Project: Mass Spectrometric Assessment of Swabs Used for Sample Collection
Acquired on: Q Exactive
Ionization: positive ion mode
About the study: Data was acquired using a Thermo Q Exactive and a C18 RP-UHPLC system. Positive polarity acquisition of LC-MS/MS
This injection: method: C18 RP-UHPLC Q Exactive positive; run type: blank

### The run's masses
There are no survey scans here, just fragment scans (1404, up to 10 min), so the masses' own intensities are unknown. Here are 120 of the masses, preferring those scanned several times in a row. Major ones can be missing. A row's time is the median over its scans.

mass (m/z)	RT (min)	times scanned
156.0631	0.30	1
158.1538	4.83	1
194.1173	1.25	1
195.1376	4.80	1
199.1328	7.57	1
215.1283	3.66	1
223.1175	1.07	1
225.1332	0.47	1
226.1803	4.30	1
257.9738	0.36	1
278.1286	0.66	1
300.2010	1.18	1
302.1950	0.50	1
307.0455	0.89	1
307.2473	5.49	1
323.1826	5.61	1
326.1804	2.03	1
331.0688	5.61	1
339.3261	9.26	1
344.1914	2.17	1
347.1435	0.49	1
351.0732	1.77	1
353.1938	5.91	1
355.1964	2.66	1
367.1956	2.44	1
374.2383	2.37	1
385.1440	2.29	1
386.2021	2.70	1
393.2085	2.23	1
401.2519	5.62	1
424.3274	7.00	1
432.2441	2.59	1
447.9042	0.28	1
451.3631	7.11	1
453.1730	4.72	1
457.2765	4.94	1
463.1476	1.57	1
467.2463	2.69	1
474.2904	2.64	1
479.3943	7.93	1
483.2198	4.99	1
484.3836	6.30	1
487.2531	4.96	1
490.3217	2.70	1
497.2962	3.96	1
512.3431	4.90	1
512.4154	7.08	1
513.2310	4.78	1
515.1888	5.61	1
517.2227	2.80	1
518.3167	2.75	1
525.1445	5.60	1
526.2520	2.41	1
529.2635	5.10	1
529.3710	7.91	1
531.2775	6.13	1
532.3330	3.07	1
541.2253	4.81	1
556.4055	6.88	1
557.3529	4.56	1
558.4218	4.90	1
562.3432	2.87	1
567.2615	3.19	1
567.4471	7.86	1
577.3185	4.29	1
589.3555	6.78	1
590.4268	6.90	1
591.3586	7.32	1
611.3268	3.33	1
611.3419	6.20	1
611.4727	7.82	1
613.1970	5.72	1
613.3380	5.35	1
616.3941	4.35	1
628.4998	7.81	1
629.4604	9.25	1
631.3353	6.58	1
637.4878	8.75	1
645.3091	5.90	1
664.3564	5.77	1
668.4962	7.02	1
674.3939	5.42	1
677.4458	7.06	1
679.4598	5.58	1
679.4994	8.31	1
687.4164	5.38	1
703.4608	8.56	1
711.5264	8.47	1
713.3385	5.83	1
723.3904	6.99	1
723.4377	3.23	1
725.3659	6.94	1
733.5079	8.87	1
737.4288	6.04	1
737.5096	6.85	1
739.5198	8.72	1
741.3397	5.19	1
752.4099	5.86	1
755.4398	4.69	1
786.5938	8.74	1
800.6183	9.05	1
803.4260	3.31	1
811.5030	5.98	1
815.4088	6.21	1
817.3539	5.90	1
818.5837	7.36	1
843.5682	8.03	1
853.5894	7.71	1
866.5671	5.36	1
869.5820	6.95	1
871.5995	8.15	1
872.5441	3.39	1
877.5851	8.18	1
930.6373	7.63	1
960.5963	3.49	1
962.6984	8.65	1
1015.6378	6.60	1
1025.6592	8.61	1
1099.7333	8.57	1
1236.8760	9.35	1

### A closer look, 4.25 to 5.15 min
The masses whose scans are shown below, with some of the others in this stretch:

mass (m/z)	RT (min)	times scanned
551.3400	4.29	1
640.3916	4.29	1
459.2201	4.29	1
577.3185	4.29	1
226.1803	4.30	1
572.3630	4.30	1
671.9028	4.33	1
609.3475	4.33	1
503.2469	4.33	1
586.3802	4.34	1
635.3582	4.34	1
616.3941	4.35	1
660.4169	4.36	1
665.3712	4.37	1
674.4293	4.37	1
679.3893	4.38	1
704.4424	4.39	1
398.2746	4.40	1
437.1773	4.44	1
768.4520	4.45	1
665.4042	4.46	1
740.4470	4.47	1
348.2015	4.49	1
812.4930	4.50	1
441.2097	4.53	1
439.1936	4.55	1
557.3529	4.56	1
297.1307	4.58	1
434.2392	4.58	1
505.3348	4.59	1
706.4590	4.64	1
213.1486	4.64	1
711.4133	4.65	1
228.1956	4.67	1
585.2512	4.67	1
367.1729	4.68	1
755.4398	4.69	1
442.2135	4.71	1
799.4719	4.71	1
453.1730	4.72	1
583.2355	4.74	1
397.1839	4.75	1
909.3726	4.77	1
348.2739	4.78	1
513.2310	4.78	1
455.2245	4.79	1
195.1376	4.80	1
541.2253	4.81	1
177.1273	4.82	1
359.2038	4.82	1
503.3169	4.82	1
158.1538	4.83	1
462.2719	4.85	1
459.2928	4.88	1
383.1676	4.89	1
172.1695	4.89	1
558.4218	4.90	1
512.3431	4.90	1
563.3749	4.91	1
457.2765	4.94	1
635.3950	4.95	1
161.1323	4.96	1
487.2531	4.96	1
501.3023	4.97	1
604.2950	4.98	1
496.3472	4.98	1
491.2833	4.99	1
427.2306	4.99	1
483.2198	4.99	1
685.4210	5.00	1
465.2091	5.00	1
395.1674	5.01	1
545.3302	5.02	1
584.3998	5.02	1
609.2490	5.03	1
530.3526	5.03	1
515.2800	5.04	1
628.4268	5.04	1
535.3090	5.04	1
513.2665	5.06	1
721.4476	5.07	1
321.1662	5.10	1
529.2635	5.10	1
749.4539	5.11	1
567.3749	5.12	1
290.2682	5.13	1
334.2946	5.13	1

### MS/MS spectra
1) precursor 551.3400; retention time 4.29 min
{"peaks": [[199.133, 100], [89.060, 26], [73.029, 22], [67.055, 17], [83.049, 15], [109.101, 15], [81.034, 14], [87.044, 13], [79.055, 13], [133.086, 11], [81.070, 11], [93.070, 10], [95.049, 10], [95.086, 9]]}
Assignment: Low-mass fragments fit 109.101 C8H13+, 95.086 C7H11+, 95.049 C6H7O+, 93.070 C7H9+, 89.060 C4H9O2+, 87.044 C4H7O2+, 83.049 C5H7O+, 81.070 C6H9+, 81.034 C5H5O+, 79.055 C6H7+, 73.029 C3H5O2+, 67.055 C5H7+. Often a marker: 89.060 (polyethylene glycol unit); isomers are possible. Formula candidates: C27H51O11+, score 0.24.

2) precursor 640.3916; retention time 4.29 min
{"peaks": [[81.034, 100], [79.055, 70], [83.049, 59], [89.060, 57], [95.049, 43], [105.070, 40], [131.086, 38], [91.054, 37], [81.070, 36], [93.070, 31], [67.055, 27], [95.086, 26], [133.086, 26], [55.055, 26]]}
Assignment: Low-mass fragments fit 131.086 C10H11+, 105.070 C8H9+, 95.086 C7H11+, 95.049 C6H7O+, 93.070 C7H9+, 91.054 C7H7+, 89.060 C4H9O2+, 83.049 C5H7O+, 81.070 C6H9+, 81.034 C5H5O+, 79.055 C6H7+, 67.055 C5H7+, 55.055 C4H7+. Often a marker: 91.054 (benzyl or tropylium), 89.060 (polyethylene glycol unit); isomers are possible. Formula candidates: C30H58NO13+, score 0.48.

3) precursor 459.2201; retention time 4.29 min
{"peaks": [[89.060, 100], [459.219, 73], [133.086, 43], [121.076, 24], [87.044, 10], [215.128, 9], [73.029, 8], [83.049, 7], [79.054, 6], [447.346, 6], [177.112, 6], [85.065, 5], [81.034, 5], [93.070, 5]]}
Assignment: Tentative composition C20H36NaO10+. Another ion of the same compound would help confirm this.
Peak formulas, by exact mass: 73.029: C3H5O2+; 79.054: C6H7+; 81.034: C5H5O+; 83.049: C5H7O+; 85.065: C5H9O+; 87.044: C4H7O2+; 89.060: C4H9O2+; 93.070: C7H9+; 215.128: C11H19O4+; 459.219: precursor

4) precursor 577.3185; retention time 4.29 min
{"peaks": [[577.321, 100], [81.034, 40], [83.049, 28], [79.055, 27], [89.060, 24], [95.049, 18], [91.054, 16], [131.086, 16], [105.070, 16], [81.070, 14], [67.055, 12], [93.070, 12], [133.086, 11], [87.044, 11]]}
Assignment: C26H50NaO12+; most likely C26H50O12 as [M+Na]+. No structure assigned. Another ion of the same compound would help confirm this.
Peak formulas, by exact mass: 67.055: C5H7+; 79.055: C6H7+; 81.034: C5H5O+; 81.070: C6H9+; 83.049: C5H7O+; 87.044: C4H7O2+; 89.060: C4H9O2+; 91.054: C7H7+; 93.070: C7H9+; 95.049: C6H7O+; 105.070: C8H9+; 131.086: C10H11+; 577.321: precursor

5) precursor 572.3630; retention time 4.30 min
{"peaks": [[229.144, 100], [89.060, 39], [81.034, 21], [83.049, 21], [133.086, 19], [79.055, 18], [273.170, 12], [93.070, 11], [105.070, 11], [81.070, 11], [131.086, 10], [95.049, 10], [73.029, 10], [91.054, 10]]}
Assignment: Elutes with scan 4, and the two masses fit one molecule, C26H50O12, as [M+Na]+ there and [M+NH4]+ here. That would make the ion C26H54NO12+.
Peak formulas, by exact mass: 73.029: C3H5O2+; 79.055: C6H7+; 81.034: C5H5O+; 81.070: C6H9+; 83.049: C5H7O+; 89.060: C4H9O2+; 91.054: C7H7+; 93.070: C7H9+; 95.049: C6H7O+; 105.070: C8H9+; 131.086: C10H11+; 229.144: C12H21O4+; 273.170: C14H25O5+
Structure candidates for C26H50O12 [M+NH4]+, most likely first: O=C(CCCCCCCCC(=O)OCCOCCOCCOCCO)OCCOCCOCCOCCO: 0.17; O=C(O)CCCCCCCCC(=O)OCCOCCOCCOCCOCCOCCOCCOCCO (in silico): 0.05; other: 0.78

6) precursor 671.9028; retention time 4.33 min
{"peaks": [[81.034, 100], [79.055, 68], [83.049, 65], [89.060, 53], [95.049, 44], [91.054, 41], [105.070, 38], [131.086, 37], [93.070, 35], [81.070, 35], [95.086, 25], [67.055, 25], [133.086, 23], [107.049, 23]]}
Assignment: Low-mass fragments fit 131.086 C10H11+, 107.049 C7H7O+, 105.070 C8H9+, 95.086 C7H11+, 95.049 C6H7O+, 93.070 C7H9+, 91.054 C7H7+, 89.060 C4H9O2+, 83.049 C5H7O+, 81.070 C6H9+, 81.034 C5H5O+, 79.055 C6H7+, 67.055 C5H7+. Often a marker: 91.054 (benzyl or tropylium), 89.060 (polyethylene glycol unit); isomers are possible.

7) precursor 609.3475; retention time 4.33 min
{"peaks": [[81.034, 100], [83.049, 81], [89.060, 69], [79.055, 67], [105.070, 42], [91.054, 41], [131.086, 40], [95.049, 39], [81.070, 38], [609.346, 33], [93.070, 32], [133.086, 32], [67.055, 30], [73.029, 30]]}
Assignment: Formula candidates: C29H53O13+, score 0.89. Top candidate: [M+H]+ of C29H52O13. Under C29H53O13+: assigned product ions: 131.086 C10H11+, 105.070 C8H9+, 95.049 C6H7O+, 93.070 C7H9+, 91.054 C7H7+, 89.060 C4H9O2+, 83.049 C5H7O+, 81.070 C6H9+, 81.034 C5H5O+, 79.055 C6H7+, 73.029 C3H5O2+, 67.055 C5H7+.

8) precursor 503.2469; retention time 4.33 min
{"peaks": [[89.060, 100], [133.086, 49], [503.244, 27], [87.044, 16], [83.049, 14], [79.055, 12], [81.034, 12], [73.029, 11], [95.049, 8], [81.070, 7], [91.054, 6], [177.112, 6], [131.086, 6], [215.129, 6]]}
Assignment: Low-mass fragments fit 131.086 C10H11+, 95.049 C6H7O+, 91.054 C7H7+, 89.060 C4H9O2+, 87.044 C4H7O2+, 83.049 C5H7O+, 81.070 C6H9+, 81.034 C5H5O+, 79.055 C6H7+, 73.029 C3H5O2+. Often a marker: 89.060 (polyethylene glycol unit); isomers are possible. Formula candidates: C24H39O11+, score 0.28.

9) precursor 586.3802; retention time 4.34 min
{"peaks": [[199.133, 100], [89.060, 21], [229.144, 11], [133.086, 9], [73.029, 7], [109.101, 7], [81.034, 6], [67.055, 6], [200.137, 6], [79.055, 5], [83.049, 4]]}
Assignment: C27H56NO12+; most likely C27H52O12 as [M+NH4]+. No structure assigned.
Peak formulas, by exact mass: 67.055: C5H7+; 73.029: C3H5O2+; 79.055: C6H7+; 81.034: C5H5O+; 83.049: C5H7O+; 89.060: C4H9O2+; 109.101: C8H13+; 199.133: C11H19O3+; 229.144: C12H21O4+

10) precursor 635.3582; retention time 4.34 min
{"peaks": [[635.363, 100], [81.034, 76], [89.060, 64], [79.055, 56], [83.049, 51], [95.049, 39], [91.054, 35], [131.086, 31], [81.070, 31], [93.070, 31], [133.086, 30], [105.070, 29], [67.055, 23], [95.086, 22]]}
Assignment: Formula candidates: C38H51O8+, score 0.70. Top candidate: [M+H]+ of C38H50O8. Under C38H51O8+: fragment formulas: 131.086 C10H11+, 105.070 C8H9+, 95.086 C7H11+, 95.049 C6H7O+, 93.070 C7H9+, 91.054 C7H7+, 83.049 C5H7O+, 81.070 C6H9+, 81.034 C5H5O+, 79.055 C6H7+, 67.055 C5H7+.

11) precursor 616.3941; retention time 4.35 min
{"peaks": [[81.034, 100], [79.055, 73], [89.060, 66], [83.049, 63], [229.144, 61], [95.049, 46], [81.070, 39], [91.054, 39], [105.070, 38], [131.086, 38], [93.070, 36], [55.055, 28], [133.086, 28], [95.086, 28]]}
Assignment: C28H58NO13+; most likely C28H54O13 as [M+NH4]+. No structure assigned.
Peak formulas, by exact mass: 55.055: C4H7+; 79.055: C6H7+; 81.034: C5H5O+; 81.070: C6H9+; 83.049: C5H7O+; 89.060: C4H9O2+; 91.054: C7H7+; 93.070: C7H9+; 95.049: C6H7O+; 95.086: C7H11+; 105.070: C8H9+; 131.086: C10H11+; 229.144: C12H21O4+

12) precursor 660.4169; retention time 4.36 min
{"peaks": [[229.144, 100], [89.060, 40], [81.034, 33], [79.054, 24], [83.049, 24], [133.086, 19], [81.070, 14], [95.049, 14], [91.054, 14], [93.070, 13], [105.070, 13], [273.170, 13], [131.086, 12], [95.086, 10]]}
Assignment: C30H62NO14+; most likely C30H58O14 as [M+NH4]+. No structure assigned.
Peak formulas, by exact mass: 79.054: C6H7+; 81.034: C5H5O+; 81.070: C6H9+; 83.049: C5H7O+; 89.060: C4H9O2+; 91.054: C7H7+; 93.070: C7H9+; 95.049: C6H7O+; 95.086: C7H11+; 105.070: C8H9+; 131.086: C10H11+; 229.144: C12H21O4+; 273.170: C14H25O5+
Structure candidates for C30H58O14 [M+NH4]+, most likely first: O=C(O)CCCCCCCCC(=O)OCCOCCOCCOCCOCCOCCOCCOCCOCCOCCO (in silico): 0.13; other: 0.87

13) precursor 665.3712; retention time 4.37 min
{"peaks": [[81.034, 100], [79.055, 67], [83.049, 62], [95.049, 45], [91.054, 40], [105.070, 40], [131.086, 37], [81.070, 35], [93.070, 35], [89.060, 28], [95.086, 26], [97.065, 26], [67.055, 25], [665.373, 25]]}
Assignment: Comes out with scan 12, and together they fit one molecule, C30H58O14, as [M+NH4]+ there and [M+Na]+ here. That would make the ion C30H58NaO14+.
Peak formulas, by exact mass: 67.055: C5H7+; 79.055: C6H7+; 81.034: C5H5O+; 81.070: C6H9+; 83.049: C5H7O+; 89.060: C4H9O2+; 91.054: C7H7+; 93.070: C7H9+; 95.049: C6H7O+; 95.086: C7H11+; 97.065: C6H9O+; 105.070: C8H9+; 131.086: C10H11+; 665.373: precursor

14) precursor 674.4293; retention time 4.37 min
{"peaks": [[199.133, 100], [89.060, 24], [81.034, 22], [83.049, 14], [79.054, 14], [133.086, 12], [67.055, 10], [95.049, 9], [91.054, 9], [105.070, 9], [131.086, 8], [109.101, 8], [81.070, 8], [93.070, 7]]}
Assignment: Low-mass fragments fit 131.086 C10H11+, 109.101 C8H13+, 105.070 C8H9+, 95.049 C6H7O+, 93.070 C7H9+, 91.054 C7H7+, 89.060 C4H9O2+, 83.049 C5H7O+, 81.070 C6H9+, 81.034 C5H5O+, 79.054 C6H7+, 67.055 C5H7+. Often a marker: 89.060 (polyethylene glycol unit); isomers are possible. Formula candidates: C35H64NO9S+, score 0.28; C38H60NO9+, score 0.12.

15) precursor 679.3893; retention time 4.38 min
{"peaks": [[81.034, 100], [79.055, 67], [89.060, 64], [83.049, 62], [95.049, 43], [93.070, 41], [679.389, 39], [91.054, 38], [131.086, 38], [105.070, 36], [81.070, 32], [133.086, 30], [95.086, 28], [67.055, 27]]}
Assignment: Formula candidates: C33H59O14+, score 0.65. Top candidate: [M+H]+ of C33H58O14. Under C33H59O14+: assigned product ions: 131.086 C10H11+, 105.070 C8H9+, 95.086 C7H11+, 95.049 C6H7O+, 93.070 C7H9+, 91.054 C7H7+, 89.060 C4H9O2+, 83.049 C5H7O+, 81.070 C6H9+, 81.034 C5H5O+, 79.055 C6H7+, 67.055 C5H7+. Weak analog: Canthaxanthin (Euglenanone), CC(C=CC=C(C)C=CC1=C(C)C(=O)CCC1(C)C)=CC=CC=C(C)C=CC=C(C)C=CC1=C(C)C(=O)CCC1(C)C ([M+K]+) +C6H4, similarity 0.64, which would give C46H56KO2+.

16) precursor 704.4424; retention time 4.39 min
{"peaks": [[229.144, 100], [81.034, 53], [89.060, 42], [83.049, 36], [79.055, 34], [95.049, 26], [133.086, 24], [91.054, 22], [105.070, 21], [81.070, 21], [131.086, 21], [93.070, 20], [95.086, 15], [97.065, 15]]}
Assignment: C32H66NO15+; most likely C32H62O15 as [M+NH4]+. No structure assigned. Another ion of the same compound would help confirm this.
Peak formulas, by exact mass: 79.055: C6H7+; 81.034: C5H5O+; 81.070: C6H9+; 83.049: C5H7O+; 89.060: C4H9O2+; 91.054: C7H7+; 93.070: C7H9+; 95.049: C6H7O+; 95.086: C7H11+; 97.065: C6H9O+; 105.070: C8H9+; 131.086: C10H11+; 229.144: C12H21O4+

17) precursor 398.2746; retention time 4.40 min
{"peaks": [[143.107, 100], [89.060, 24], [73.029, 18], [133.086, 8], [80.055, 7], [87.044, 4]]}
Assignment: C18H40NO8+; most likely C18H36O8 as [M+NH4]+. No structure assigned.
Peak formulas, by exact mass: 73.029: C3H5O2+; 87.044: C4H7O2+; 89.060: C4H9O2+; 143.107: C8H15O2+

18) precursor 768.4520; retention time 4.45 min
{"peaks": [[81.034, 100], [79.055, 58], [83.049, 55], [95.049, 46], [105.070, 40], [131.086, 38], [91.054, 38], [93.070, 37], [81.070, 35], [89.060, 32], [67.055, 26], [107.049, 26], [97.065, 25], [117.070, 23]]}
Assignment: Tentative composition C40H66NO13+.
Peak formulas, by exact mass: 67.055: C5H7+; 79.055: C6H7+; 81.034: C5H5O+; 81.070: C6H9+; 83.049: C5H7O+; 89.060: C4H9O2+; 91.054: C7H7+; 93.070: C7H9+; 95.049: C6H7O+; 97.065: C6H9O+; 105.070: C8H9+; 107.049: C7H7O+; 117.070: C9H9+; 131.086: C10H11+
Structure candidates for C40H62O13 [M+NH4]+, most likely first: C=C1CC2CCC(O)C=CC(O)C3OC4CCC(CC(=O)CC5C(CC6OC(CCC1O2)CC(C)C6=C)OC(CC(O)CO)C5OC)OC4C(O)C3O: 0.04; C=C1CC2CCC(=O)CC3OC(CO)C(OC4CCC(CC(=O)CC5C(CC6OC(CCC1O2)CC(C)C6=C)OC(CC(O)CO)C5OC)OC4)C3O: 0.03; C=C1CC2CCC(=O)CC3OC4C(O)CC(CCC(O)CC(=O)CC5C(CC6OC(CCC1O2)CC(C)C6=C)OC(CC(O)CO)C5OC)OC4C3O: 0.03; other: 0.90

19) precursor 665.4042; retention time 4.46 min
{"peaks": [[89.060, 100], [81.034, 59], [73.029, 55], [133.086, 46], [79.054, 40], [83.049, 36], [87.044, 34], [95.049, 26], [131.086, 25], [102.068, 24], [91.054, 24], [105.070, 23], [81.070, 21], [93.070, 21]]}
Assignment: Tentative composition C40H57O8+.
Peak formulas, by exact mass: 73.029: C3H5O2+; 79.054: C6H7+; 81.034: C5H5O+; 81.070: C6H9+; 83.049: C5H7O+; 87.044: C4H7O2+; 91.054: C7H7+; 93.070: C7H9+; 95.049: C6H7O+; 105.070: C8H9+; 131.086: C10H11+

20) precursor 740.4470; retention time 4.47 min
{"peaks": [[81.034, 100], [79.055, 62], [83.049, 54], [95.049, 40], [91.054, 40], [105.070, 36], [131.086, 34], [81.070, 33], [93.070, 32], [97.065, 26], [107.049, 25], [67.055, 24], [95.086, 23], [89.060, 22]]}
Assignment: Low-mass fragments fit 131.086 C10H11+, 107.049 C7H7O+, 105.070 C8H9+, 97.065 C6H9O+, 95.086 C7H11+, 95.049 C6H7O+, 93.070 C7H9+, 91.054 C7H7+, 89.060 C4H9O2+, 83.049 C5H7O+, 81.070 C6H9+, 81.034 C5H5O+, 79.055 C6H7+, 67.055 C5H7+. Often a marker: 91.054 (benzyl or tropylium), 89.060 (polyethylene glycol unit); isomers are possible. Formula candidates: C39H67NO10P+, score 0.12.

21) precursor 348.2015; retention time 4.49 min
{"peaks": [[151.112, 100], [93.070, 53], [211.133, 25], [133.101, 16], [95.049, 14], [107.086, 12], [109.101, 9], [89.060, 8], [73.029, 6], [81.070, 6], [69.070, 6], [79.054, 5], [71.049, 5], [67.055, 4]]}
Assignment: C16H30NO7+; most likely C16H26O7 as [M+NH4]+. No structure assigned.
Peak formulas, by exact mass: 67.055: C5H7+; 69.070: C5H9+; 71.049: C4H7O+; 73.029: C3H5O2+; 79.054: C6H7+; 81.070: C6H9+; 89.060: C4H9O2+; 93.070: C7H9+; 95.049: C6H7O+; 107.086: C8H11+; 109.101: C8H13+; 151.112: C10H15O+; 211.133: C12H19O3+

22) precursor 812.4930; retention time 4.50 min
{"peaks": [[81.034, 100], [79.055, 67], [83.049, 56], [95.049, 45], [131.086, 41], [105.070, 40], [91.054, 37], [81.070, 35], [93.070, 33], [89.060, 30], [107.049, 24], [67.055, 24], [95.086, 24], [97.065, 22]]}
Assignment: Low-mass fragments fit 131.086 C10H11+, 107.049 C7H7O+, 105.070 C8H9+, 97.065 C6H9O+, 95.086 C7H11+, 95.049 C6H7O+, 93.070 C7H9+, 91.054 C7H7+, 89.060 C4H9O2+, 83.049 C5H7O+, 81.070 C6H9+, 81.034 C5H5O+, 79.055 C6H7+, 67.055 C5H7+. Often a marker: 91.054 (benzyl or tropylium), 89.060 (polyethylene glycol unit); isomers are possible.

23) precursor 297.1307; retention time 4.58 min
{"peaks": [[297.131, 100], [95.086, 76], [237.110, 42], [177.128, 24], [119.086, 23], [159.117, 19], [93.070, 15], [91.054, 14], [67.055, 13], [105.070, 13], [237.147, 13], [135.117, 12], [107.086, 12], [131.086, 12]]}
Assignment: The ion is C13H22NaO6+. Another ion of the same compound would help confirm this.
Peak formulas, by exact mass: 67.055: C5H7+; 91.054: C7H7+; 93.070: C7H9+; 95.086: C7H11+; 105.070: C8H9+; 107.086: C8H11+; 119.086: C9H11+; 131.086: C10H11+; 135.117: C10H15+; 159.117: C12H15+; 177.128: C12H17O+; 237.110: C11H18NaO4+ (C2H4O2 lost); 297.131: precursor

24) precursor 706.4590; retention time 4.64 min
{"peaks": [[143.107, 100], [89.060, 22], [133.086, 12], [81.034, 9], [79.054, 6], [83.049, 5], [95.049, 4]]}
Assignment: C32H68NO15+; most likely C32H64O15 as [M+NH4]+. No structure assigned.
Peak formulas, by exact mass: 79.054: C6H7+; 81.034: C5H5O+; 83.049: C5H7O+; 89.060: C4H9O2+; 95.049: C6H7O+; 143.107: C8H15O2+
Structure candidates for C32H64O15 [M+NH4]+, most likely first: CCCCCC(=O)OCCOCCOCCOCCOCCOCCOCCOCCOCCOCCOCCOCCOCCO (in silico): 0.18; other: 0.82

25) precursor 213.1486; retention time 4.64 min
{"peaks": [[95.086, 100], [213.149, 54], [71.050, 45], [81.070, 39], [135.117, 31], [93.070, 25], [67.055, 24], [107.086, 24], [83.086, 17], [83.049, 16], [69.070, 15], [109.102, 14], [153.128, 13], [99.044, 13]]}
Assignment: The ion is C12H21O3+.
Peak formulas, by exact mass: 67.055: C5H7+; 69.070: C5H9+; 71.050: C4H7O+; 81.070: C6H9+; 83.049: C5H7O+; 83.086: C6H11+; 93.070: C7H9+; 95.086: C7H11+; 99.044: C5H7O2+; 107.086: C8H11+; 109.102: C8H13+; 135.117: C10H15+ (C2H6O3 lost); 153.128: C10H17O+ (C2H4O2 lost); 213.149: precursor

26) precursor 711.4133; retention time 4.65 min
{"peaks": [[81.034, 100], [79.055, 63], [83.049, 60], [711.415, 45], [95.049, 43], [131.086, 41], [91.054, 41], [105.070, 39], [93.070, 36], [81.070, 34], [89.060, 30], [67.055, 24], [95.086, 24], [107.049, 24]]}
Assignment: Elutes with scan 24, and together they fit one molecule, C32H64O15, as [M+NH4]+ there and [M+Na]+ here. The ion is then C32H64NaO15+.
Peak formulas, by exact mass: 67.055: C5H7+; 79.055: C6H7+; 81.034: C5H5O+; 81.070: C6H9+; 83.049: C5H7O+; 89.060: C4H9O2+; 91.054: C7H7+; 93.070: C7H9+; 95.049: C6H7O+; 95.086: C7H11+; 105.070: C8H9+; 107.049: C7H7O+; 131.086: C10H11+; 711.415: precursor

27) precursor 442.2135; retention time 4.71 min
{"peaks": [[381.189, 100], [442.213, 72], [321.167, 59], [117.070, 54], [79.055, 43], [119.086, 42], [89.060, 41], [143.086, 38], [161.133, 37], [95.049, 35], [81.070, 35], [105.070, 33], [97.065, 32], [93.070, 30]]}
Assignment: Low-mass fragments fit 161.133 C12H17+, 143.086 C11H11+, 119.086 C9H11+, 117.070 C9H9+, 105.070 C8H9+, 97.065 C6H9O+, 95.049 C6H7O+, 93.070 C7H9+, 89.060 C4H9O2+, 81.070 C6H9+, 79.055 C6H7+. Often a marker: 89.060 (polyethylene glycol unit); isomers are possible.

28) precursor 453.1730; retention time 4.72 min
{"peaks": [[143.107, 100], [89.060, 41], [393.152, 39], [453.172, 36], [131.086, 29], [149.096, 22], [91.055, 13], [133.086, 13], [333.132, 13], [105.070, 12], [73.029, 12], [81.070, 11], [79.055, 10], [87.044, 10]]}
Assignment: C20H30NaO10+; most likely C20H30O10 as [M+Na]+. No structure assigned.
Peak formulas, by exact mass: 73.029: C3H5O2+; 79.055: C6H7+; 81.070: C6H9+; 87.044: C4H7O2+; 89.060: C4H9O2+; 91.055: C7H7+; 105.070: C8H9+; 131.086: C10H11+; 143.107: C8H15O2+; 149.096: C10H13O+; 333.132: C16H22NaO6+; 393.152: C18H26NaO8+ (C2H4O2 lost); 453.172: precursor

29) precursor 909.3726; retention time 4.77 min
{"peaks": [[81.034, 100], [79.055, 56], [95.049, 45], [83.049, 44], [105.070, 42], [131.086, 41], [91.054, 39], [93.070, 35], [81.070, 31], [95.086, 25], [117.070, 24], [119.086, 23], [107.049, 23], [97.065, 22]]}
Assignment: Low-mass fragments fit 131.086 C10H11+, 119.086 C9H11+, 117.070 C9H9+, 107.049 C7H7O+, 105.070 C8H9+, 97.065 C6H9O+, 95.086 C7H11+, 95.049 C6H7O+, 93.070 C7H9+, 91.054 C7H7+, 83.049 C5H7O+, 81.070 C6H9+, 81.034 C5H5O+, 79.055 C6H7+. Often a marker: 91.054 (benzyl or tropylium); isomers are possible.

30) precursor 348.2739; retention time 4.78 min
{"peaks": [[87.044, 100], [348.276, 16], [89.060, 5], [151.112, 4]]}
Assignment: Tentative composition C18H38NO5+.
Peak formulas, by exact mass: 87.044: C4H7O2+; 151.112: C10H15O+; 348.276: precursor

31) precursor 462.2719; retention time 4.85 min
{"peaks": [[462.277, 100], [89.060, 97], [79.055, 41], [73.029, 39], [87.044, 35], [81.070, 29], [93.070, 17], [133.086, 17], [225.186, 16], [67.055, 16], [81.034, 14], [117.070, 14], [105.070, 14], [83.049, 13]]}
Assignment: Low-mass fragments fit 117.070 C9H9+, 105.070 C8H9+, 93.070 C7H9+, 89.060 C4H9O2+, 87.044 C4H7O2+, 83.049 C5H7O+, 81.070 C6H9+, 81.034 C5H5O+, 79.055 C6H7+, 73.029 C3H5O2+, 67.055 C5H7+. Often a marker: 89.060 (polyethylene glycol unit); isomers are possible. Formula candidates: C22H40NO9+, score 0.17.

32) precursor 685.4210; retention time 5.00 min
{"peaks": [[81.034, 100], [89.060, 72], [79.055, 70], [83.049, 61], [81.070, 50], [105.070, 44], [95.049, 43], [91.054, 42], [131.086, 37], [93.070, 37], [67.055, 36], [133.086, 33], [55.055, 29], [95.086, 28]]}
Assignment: Low-mass fragments fit 131.086 C10H11+, 105.070 C8H9+, 95.086 C7H11+, 95.049 C6H7O+, 93.070 C7H9+, 91.054 C7H7+, 89.060 C4H9O2+, 83.049 C5H7O+, 81.070 C6H9+, 81.034 C5H5O+, 79.055 C6H7+, 67.055 C5H7+, 55.055 C4H7+. Often a marker: 91.054 (benzyl or tropylium), 89.060 (polyethylene glycol unit); isomers are possible.

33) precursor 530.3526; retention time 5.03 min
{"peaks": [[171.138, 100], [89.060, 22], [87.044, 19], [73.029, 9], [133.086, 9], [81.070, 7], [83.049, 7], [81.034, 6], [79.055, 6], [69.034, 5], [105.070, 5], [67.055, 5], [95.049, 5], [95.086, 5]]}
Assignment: Tentative composition C24H52NO11+. Another ion of the same compound would help confirm this.
Peak formulas, by exact mass: 67.055: C5H7+; 69.034: C4H5O+; 73.029: C3H5O2+; 79.055: C6H7+; 81.034: C5H5O+; 81.070: C6H9+; 83.049: C5H7O+; 87.044: C4H7O2+; 89.060: C4H9O2+; 95.049: C6H7O+; 95.086: C7H11+; 105.070: C8H9+; 171.138: C10H19O2+

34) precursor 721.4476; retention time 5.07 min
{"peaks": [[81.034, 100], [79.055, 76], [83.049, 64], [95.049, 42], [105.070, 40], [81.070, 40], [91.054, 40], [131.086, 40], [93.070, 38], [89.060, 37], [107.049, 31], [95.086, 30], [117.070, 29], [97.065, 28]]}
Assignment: Low-mass fragments fit 131.086 C10H11+, 117.070 C9H9+, 107.049 C7H7O+, 105.070 C8H9+, 97.065 C6H9O+, 95.086 C7H11+, 95.049 C6H7O+, 93.070 C7H9+, 91.054 C7H7+, 89.060 C4H9O2+, 83.049 C5H7O+, 81.070 C6H9+, 81.034 C5H5O+, 79.055 C6H7+. Often a marker: 91.054 (benzyl or tropylium), 89.060 (polyethylene glycol unit); isomers are possible. Formula candidates: C35H65N2O13+, score 0.11.

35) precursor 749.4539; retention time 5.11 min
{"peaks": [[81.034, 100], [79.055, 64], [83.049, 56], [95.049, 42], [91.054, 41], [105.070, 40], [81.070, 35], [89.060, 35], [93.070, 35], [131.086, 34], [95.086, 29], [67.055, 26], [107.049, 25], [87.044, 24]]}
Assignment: Low-mass fragments fit 131.086 C10H11+, 107.049 C7H7O+, 105.070 C8H9+, 95.086 C7H11+, 95.049 C6H7O+, 93.070 C7H9+, 91.054 C7H7+, 89.060 C4H9O2+, 87.044 C4H7O2+, 83.049 C5H7O+, 81.070 C6H9+, 81.034 C5H5O+, 79.055 C6H7+, 67.055 C5H7+. Often a marker: 91.054 (benzyl or tropylium), 89.060 (polyethylene glycol unit); isomers are possible. Formula candidates: C34H69O17+, score 0.40.

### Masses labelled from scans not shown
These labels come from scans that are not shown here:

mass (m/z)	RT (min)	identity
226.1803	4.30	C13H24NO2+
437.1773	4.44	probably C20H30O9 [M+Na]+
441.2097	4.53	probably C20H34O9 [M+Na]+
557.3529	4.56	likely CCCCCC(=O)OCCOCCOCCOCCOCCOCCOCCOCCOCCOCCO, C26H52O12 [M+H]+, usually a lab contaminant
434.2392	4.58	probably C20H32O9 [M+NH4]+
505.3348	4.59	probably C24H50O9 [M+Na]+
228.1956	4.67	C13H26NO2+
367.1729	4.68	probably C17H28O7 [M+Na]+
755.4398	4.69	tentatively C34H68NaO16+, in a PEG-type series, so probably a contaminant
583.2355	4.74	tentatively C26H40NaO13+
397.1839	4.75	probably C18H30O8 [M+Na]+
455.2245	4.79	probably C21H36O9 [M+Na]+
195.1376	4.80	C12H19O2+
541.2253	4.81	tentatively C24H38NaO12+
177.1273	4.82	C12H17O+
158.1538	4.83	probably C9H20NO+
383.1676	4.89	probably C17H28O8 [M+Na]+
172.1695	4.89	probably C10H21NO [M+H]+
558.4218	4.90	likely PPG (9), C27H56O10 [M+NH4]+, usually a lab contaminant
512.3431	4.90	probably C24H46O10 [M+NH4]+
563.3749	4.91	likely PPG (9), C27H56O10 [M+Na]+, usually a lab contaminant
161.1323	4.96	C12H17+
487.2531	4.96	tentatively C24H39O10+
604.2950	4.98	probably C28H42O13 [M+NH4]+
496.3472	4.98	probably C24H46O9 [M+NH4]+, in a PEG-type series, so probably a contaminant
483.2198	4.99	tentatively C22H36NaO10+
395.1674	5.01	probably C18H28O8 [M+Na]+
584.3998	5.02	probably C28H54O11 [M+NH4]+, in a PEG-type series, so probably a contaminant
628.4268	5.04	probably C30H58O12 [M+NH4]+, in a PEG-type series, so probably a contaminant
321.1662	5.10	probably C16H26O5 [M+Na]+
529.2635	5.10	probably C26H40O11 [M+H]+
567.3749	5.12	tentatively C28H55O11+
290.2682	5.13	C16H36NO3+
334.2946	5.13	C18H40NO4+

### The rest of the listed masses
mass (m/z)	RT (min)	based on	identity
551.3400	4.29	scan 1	unknown
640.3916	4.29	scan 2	unknown
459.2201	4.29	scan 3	tentatively C20H36NaO10+
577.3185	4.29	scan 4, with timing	probably [M+Na]+ of the molecule that gives 572.3630 (C26H50O12)
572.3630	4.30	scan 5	probably C26H50O12 [M+NH4]+
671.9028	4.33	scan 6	unknown
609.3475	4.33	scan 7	unknown
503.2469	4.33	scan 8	unknown
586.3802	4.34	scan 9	probably C27H52O12 [M+NH4]+
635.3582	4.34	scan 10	unknown
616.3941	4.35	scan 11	probably C28H54O13 [M+NH4]+
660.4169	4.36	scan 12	probably C30H58O14 [M+NH4]+
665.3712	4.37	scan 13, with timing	probably [M+Na]+ of the molecule that gives 660.4169 (C30H58O14)
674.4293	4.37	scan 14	unknown
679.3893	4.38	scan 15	unknown
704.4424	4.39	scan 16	probably C32H62O15 [M+NH4]+
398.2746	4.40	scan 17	probably C18H36O8 [M+NH4]+
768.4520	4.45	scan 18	tentatively C40H66NO13+
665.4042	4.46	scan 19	tentatively C40H57O8+
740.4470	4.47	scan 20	unknown
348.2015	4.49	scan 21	probably C16H26O7 [M+NH4]+
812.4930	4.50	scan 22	unknown
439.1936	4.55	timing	probably [M+Na]+ of the molecule that gives 434.2392 (C20H32O9)
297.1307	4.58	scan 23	probably C13H22NaO6+
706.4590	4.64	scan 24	probably C32H64O15 [M+NH4]+
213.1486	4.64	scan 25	C12H21O3+
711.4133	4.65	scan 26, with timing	probably [M+Na]+ of the molecule that gives 706.4590 (C32H64O15)
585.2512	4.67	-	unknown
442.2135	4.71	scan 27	unknown
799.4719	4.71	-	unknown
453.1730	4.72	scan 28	probably C20H30O10 [M+Na]+
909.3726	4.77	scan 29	unknown
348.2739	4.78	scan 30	tentatively C18H38NO5+
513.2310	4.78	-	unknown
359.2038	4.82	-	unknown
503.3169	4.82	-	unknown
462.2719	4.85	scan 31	unknown
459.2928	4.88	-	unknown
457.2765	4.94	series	probably a PEG-type polymer or detergent, in a series with steps of C2H4O
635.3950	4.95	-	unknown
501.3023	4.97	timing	probably [M+Na]+ of the molecule that gives 496.3472 (C24H46O9), in a PEG-type series, so probably a contaminant
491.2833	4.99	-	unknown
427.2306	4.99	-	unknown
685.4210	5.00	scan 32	unknown
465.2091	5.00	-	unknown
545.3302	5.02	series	probably a PEG-type polymer or detergent, in a series with steps of C2H4O
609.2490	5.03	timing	probably [M+Na]+ of the molecule that gives 604.2950 (C28H42O13)
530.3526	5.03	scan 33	tentatively C24H52NO11+
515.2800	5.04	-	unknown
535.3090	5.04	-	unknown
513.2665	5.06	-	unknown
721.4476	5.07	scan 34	unknown
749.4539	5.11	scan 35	unknown

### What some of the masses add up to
- At 4.30 min, 2 masses probably come from one molecule, C26H50O12: 572.3630 [M+NH4]+ and 577.3185 [M+Na]+.
- At 4.36 min, 2 masses probably come from one molecule, C30H58O14: 660.4169 [M+NH4]+ and 665.3712 [M+Na]+.
- At 4.58 min, 2 masses probably come from one molecule, C20H32O9: 434.2392 [M+NH4]+ and 439.1936 [M+Na]+.
- At 4.64 min, 2 masses probably come from one molecule, C32H64O15: 706.4590 [M+NH4]+ and 711.4133 [M+Na]+.
- At 4.98 min, 2 masses probably come from one molecule, C28H42O13: 604.2950 [M+NH4]+ and 609.2490 [M+Na]+.
- At 4.98 min, 2 masses probably come from one molecule, C24H46O9, in a PEG-type series, so probably a contaminant: 496.3472 [M+NH4]+ and 501.3023 [M+Na]+.